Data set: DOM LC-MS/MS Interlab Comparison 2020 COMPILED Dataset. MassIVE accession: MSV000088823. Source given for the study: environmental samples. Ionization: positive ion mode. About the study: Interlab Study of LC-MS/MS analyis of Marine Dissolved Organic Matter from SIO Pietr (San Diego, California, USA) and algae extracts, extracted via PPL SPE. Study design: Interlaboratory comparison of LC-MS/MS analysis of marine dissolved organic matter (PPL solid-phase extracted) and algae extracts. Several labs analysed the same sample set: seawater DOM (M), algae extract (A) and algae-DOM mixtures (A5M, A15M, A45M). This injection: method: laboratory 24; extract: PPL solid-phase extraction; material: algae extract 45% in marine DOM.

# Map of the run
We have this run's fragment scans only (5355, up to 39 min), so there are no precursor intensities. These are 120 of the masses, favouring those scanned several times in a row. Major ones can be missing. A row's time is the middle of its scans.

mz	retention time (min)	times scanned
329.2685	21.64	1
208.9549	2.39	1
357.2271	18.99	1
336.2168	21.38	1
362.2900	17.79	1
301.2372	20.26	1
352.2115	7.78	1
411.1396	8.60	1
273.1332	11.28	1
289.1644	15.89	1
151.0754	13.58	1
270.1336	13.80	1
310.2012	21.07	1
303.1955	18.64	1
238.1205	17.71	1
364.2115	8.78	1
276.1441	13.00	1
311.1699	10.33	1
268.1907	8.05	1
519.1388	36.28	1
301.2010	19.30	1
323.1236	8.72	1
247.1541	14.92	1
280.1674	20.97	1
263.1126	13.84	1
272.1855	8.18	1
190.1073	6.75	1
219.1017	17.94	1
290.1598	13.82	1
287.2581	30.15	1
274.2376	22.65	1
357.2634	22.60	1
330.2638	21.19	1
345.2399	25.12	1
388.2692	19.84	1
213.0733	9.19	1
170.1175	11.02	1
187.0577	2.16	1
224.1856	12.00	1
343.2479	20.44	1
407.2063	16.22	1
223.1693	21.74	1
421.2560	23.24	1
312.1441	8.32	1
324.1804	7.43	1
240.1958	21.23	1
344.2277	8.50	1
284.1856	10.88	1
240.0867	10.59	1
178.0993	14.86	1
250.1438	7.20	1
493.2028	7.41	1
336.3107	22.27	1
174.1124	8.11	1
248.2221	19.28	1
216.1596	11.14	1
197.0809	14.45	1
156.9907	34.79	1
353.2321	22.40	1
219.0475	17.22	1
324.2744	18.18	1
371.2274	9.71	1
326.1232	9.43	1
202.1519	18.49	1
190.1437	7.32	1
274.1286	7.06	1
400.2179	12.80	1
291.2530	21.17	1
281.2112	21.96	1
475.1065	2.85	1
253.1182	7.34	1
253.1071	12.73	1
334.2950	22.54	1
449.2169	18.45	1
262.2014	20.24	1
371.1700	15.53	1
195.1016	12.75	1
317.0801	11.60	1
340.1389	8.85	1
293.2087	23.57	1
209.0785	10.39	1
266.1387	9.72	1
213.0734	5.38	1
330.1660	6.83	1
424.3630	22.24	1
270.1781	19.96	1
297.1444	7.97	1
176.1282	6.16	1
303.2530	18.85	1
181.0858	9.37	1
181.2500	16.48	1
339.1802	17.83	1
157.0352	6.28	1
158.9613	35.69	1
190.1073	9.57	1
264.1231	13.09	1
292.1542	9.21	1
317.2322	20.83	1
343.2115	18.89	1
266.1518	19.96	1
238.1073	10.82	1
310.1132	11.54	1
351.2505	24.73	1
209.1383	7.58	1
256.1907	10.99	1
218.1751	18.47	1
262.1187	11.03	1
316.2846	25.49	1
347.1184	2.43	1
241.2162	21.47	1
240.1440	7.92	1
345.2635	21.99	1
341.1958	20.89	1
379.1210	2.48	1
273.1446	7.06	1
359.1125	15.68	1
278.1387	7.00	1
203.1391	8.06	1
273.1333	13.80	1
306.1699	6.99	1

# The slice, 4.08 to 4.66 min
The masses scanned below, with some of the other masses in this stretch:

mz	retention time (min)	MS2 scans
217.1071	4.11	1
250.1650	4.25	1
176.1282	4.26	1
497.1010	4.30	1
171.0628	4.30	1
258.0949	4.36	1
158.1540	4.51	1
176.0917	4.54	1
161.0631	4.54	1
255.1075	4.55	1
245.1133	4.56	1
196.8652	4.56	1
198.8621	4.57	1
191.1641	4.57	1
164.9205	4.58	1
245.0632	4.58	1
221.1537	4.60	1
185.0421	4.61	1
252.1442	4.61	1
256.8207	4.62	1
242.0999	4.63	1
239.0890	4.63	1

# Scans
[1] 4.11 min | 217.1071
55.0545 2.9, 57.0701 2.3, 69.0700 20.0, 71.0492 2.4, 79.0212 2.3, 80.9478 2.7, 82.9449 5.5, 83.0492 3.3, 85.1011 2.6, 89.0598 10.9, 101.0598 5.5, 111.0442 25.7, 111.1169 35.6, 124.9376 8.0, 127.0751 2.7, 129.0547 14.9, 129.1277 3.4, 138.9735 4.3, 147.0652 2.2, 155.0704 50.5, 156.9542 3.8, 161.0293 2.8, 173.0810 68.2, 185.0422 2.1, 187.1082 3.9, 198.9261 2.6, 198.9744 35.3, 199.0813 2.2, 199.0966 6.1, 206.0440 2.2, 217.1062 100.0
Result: Likely formula C10H16O5 ([M+H]+, ion C10H17O5+).
Assigned peaks:
- 55.0545 C4H7+
- 69.0700 C5H9+
- 83.0492 C5H7O+
- 89.0598 C4H9O2+
- 101.0598 C5H9O2+
- 111.0442 C6H7O2+
- 111.1169 C8H15+
- 129.0547 C6H9O3+
- 129.1277 C8H17O+
- 155.0704 C8H11O3+
- 173.0810 C8H13O4+
- 199.0966 C10H15O4+
- 217.1062 precursor
Chance of each structure:
- Lactone G (AA-DEG), O=C1CCCCC(=O)OCCOCCO1 as [M+H]+ 32%
- bis(2-hydroxyethyl) hexanedioate, O=C(CCCCC(=O)OCCO)OCCO as [M+H-H2O]+ 8%
- none of these 60%

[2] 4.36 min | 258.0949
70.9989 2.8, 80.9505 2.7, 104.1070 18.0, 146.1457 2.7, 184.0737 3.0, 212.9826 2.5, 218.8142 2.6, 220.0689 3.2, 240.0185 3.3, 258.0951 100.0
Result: [M+Na]+ of C9H17NO6; a weak lead is Methyl 2-acetamido-2-deoxy-glucopyranoside, COC1OC(CO)C(O)C(O)C1NC(C)=O or something close to it. Likely class: Organooxygen compounds. This ion alone may not settle the call.
Assigned peaks:
- 104.1070 C5H14NO+
- 258.0951 precursor

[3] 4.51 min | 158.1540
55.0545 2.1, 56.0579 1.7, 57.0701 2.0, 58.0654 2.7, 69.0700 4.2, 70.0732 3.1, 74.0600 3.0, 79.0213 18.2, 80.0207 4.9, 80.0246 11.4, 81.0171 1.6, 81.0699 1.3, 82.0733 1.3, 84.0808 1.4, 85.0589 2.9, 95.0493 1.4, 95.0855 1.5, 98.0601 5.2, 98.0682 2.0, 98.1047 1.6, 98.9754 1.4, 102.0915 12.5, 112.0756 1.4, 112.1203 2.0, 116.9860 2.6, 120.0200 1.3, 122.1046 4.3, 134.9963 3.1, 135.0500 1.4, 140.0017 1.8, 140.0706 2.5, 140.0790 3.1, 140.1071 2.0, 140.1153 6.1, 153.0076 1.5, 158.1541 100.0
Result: Likely formula C9H19NO ([M+H]+, ion C9H20NO+).

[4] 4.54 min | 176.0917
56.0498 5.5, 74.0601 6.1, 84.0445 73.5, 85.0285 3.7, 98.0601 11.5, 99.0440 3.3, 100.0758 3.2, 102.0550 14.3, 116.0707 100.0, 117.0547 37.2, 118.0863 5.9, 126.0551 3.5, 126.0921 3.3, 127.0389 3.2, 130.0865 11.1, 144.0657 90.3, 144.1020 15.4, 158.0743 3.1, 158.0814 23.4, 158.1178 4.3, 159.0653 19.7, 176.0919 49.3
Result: Tentatively dimethyl 2-aminopentanedioate, COC(=O)CCC(N)C(=O)OC (C7H13NO4, [M+H]+). Likely class: Carboxylic acids and derivatives.
Assigned peaks:
- 56.0498 C3H6N+
- 74.0601 C3H8NO+
- 84.0445 C4H6NO+
- 98.0601 C5H8NO+
- 102.0550 C4H8NO2+
- 116.0707 C5H10NO2+
- 117.0547 C5H9O3+
- 118.0863 C5H12NO2+
- 130.0865 C6H12NO2+
- 144.0657 C6H10NO3+
- 158.0814 C7H12NO3+
- 159.0653 C7H11O4+
- 176.0919 precursor
Chance of each structure for C7H13NO4 [M+H]+:
- dimethyl 2-aminopentanedioate, COC(=O)CCC(N)C(=O)OC 51%
- none of these 49%

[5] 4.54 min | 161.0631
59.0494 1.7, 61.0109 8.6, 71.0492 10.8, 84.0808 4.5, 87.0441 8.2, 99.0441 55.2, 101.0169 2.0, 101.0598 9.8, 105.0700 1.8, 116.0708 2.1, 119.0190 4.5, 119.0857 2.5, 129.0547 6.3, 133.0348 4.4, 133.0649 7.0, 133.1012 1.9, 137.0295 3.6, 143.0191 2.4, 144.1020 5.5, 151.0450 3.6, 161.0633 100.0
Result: Best ion formula, uncertain: C7H13O2S+. The call may need more than this one scan.
Assigned peaks:
- 61.0109 C2H5S+
- 71.0492 C4H7O+
- 87.0441 C4H7O2+
- 99.0441 C5H7O2+
- 101.0598 C5H9O2+
- 161.0633 precursor

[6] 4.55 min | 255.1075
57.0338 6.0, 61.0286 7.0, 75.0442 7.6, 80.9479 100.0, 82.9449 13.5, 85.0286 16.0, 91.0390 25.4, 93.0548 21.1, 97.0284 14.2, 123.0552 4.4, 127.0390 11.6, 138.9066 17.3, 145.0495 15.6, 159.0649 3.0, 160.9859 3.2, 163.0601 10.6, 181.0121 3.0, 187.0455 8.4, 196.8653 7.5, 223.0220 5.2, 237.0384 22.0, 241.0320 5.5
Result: Likely formula C9H18O8 ([M+H]+, ion C9H19O8+).

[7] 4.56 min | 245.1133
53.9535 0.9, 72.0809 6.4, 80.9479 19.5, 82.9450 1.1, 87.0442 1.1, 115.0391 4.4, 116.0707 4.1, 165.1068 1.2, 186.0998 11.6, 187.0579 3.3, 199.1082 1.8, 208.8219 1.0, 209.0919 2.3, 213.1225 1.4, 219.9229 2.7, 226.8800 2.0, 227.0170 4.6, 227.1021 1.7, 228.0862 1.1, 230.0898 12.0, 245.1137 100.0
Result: Ion formula C10H17N2O5+; adduct and structure open.
Assigned peaks:
- 72.0809 C4H10N+
- 87.0442 C4H7O2+
- 115.0391 C5H7O3+
- 116.0707 C5H10NO2+
- 199.1082 C9H15N2O3+
- 209.0919 C10H13N2O3+
- 227.1021 C10H15N2O4+
- 228.0862 C10H14NO5+
- 230.0898 C9H14N2O5+•
- 245.1137 precursor

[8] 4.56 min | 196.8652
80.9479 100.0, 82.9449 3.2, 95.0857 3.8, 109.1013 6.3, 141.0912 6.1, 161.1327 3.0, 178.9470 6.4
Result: Unassigned.

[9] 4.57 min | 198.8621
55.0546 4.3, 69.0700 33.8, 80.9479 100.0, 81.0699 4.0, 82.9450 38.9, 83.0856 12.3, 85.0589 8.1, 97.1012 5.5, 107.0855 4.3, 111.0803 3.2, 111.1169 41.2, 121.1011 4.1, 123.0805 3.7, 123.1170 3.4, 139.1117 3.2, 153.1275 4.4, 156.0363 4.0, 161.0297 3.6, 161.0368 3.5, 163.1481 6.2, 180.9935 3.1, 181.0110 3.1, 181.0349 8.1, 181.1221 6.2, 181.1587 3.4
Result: Unassigned.

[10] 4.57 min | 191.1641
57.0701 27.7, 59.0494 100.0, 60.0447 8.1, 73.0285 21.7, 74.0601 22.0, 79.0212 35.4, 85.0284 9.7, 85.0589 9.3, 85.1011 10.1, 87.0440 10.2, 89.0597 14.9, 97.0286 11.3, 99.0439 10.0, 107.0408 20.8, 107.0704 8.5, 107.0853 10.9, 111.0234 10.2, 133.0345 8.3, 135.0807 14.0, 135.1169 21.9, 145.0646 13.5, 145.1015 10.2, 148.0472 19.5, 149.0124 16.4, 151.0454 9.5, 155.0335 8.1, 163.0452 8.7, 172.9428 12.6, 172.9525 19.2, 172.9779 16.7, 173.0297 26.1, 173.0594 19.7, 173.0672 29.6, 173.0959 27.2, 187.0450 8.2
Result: Best ion formula, uncertain: C10H23O3+.

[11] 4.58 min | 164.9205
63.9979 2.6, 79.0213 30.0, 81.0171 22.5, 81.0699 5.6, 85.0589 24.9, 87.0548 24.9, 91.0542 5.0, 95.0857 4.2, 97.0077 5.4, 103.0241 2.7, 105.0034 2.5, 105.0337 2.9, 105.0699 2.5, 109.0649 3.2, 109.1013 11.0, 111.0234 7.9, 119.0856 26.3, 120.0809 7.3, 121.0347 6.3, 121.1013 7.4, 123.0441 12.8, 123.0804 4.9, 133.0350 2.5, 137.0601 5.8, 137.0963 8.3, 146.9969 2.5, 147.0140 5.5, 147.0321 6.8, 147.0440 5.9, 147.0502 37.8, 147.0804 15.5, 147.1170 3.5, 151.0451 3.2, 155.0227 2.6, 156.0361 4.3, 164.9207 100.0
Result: No confident match or formula.

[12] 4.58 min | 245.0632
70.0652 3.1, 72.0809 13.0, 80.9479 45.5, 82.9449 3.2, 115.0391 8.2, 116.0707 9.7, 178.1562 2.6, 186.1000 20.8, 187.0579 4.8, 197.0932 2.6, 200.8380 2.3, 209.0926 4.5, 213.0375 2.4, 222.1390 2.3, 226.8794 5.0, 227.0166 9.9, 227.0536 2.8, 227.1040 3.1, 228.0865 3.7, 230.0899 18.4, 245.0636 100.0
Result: Small ions: 115.0391 C5H7O3+, 70.0652 C4H8N+.

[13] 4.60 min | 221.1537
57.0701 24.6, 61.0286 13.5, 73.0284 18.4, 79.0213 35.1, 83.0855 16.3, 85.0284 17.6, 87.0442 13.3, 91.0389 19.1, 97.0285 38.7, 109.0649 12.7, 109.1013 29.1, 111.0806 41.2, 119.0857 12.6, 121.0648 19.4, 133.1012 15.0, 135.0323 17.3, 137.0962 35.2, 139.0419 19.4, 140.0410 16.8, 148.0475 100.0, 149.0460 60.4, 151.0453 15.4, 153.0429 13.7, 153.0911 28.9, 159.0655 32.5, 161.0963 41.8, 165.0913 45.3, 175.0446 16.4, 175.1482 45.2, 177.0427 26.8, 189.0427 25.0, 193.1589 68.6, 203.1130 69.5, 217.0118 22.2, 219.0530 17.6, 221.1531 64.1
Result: Likely formula C14H20O2 ([M+H]+, ion C14H21O2+).
Assigned peaks:
- 57.0701 C4H9+
- 61.0286 C2H5O2+
- 73.0284 C3H5O2+
- 83.0855 C6H11+
- 85.0284 C4H5O2+
- 87.0442 C4H7O2+
- 97.0285 C5H5O2+
- 109.0649 C7H9O+
- 109.1013 C8H13+
- 111.0806 C7H11O+
- 119.0857 C9H11+
- 121.0648 C8H9O+
- 133.1012 C10H13+
- 137.0962 C9H13O+
- 153.0911 C9H13O2+
- 161.0963 C11H13O+
- 165.0913 C10H13O2+
- 175.1482 C13H19+
- 193.1589 C13H21O+
- 221.1531 precursor

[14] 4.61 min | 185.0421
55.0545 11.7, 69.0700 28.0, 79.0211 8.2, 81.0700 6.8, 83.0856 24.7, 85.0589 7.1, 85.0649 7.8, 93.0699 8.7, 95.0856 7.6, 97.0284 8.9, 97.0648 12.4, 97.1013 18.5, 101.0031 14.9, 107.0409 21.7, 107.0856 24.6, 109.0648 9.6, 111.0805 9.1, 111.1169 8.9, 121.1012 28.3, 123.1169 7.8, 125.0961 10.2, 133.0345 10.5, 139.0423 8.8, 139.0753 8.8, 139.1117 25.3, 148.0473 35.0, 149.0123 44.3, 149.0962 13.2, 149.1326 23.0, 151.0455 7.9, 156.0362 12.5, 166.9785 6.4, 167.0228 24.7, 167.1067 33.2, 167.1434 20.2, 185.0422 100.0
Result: Best ion formula, uncertain: C6H10NaO5+.

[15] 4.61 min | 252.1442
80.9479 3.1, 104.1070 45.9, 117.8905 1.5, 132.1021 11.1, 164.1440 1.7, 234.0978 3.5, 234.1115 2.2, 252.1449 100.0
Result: Likely formula C10H22NO6 ([M]+, ion C10H22NO6+).
Assigned peaks:
- 104.1070 C5H14NO+
- 132.1021 C6H14NO2+
- 252.1449 precursor
Chance of each structure for C10H22NO6 [M]+:
- C[N+](C)(C)CCOC(=O)C(O)C(O)C(O)CO (in silico) 20%
- none of these 80%

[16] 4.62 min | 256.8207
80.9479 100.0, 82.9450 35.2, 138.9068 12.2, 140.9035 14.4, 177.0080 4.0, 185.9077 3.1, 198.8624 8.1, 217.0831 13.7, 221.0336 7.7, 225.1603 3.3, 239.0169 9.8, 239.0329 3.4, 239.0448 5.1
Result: Reads as inorganic or metal-containing ion.

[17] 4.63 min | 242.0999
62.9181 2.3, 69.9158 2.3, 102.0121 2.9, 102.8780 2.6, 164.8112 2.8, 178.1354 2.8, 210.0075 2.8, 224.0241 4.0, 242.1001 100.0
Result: Best ion formula, uncertain: C9H17NNaO5+. This ion alone may not settle the call.

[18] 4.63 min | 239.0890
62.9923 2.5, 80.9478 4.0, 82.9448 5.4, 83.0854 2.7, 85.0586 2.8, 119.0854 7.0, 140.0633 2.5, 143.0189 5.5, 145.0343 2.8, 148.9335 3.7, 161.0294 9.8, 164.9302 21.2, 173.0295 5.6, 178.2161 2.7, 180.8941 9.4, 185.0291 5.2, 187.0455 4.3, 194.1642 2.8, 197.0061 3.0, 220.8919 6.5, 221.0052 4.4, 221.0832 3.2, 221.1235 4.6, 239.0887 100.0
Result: Best ion formula, uncertain: C10H16NaO5+. This ion alone may not settle the call.

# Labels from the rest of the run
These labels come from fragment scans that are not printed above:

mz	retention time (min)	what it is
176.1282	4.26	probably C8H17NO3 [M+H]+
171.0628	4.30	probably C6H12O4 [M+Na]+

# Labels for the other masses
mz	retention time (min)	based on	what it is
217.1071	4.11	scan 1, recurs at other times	probably C10H16O5 [M+H]+ (perhaps background, or a peak's tail)
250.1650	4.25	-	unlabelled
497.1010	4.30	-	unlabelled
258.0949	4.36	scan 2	tentatively Methyl 2-acetamido-2-deoxy-glucopyranoside or an isomer, C9H17NO6 [M+Na]+
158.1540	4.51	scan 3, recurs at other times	probably C9H19NO [M+H]+ (perhaps background, or a peak's tail)
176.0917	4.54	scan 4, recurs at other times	tentatively dimethyl 2-aminopentanedioate, C7H13NO4 [M+H]+ (perhaps background, or a peak's tail)
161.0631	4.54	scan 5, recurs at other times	tentatively C7H13O2S+ (perhaps background, or a peak's tail)
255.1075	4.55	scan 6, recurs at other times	probably C9H18O8 [M+H]+ (perhaps background, or a peak's tail)
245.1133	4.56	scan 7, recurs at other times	C10H17N2O5+ (perhaps background, or a peak's tail)
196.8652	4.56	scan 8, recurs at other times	unlabelled (perhaps background, or a peak's tail)
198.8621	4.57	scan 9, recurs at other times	unlabelled (perhaps background, or a peak's tail)
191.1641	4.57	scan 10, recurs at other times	tentatively C10H23O3+ (perhaps background, or a peak's tail)
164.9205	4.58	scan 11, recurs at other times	unlabelled (perhaps background, or a peak's tail)
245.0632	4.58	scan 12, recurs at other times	unlabelled (perhaps background, or a peak's tail)
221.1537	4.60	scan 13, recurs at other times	probably C14H20O2 [M+H]+ (perhaps background, or a peak's tail)
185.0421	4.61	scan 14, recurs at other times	tentatively C6H10NaO5+ (perhaps background, or a peak's tail)
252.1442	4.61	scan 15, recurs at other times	probably C10H22NO6 [M]+ (perhaps background, or a peak's tail)
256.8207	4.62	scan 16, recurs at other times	probably an inorganic or metal-containing ion (perhaps background, or a peak's tail)
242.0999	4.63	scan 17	tentatively C9H17NNaO5+
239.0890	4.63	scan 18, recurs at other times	tentatively C10H16NaO5+ (perhaps background, or a peak's tail)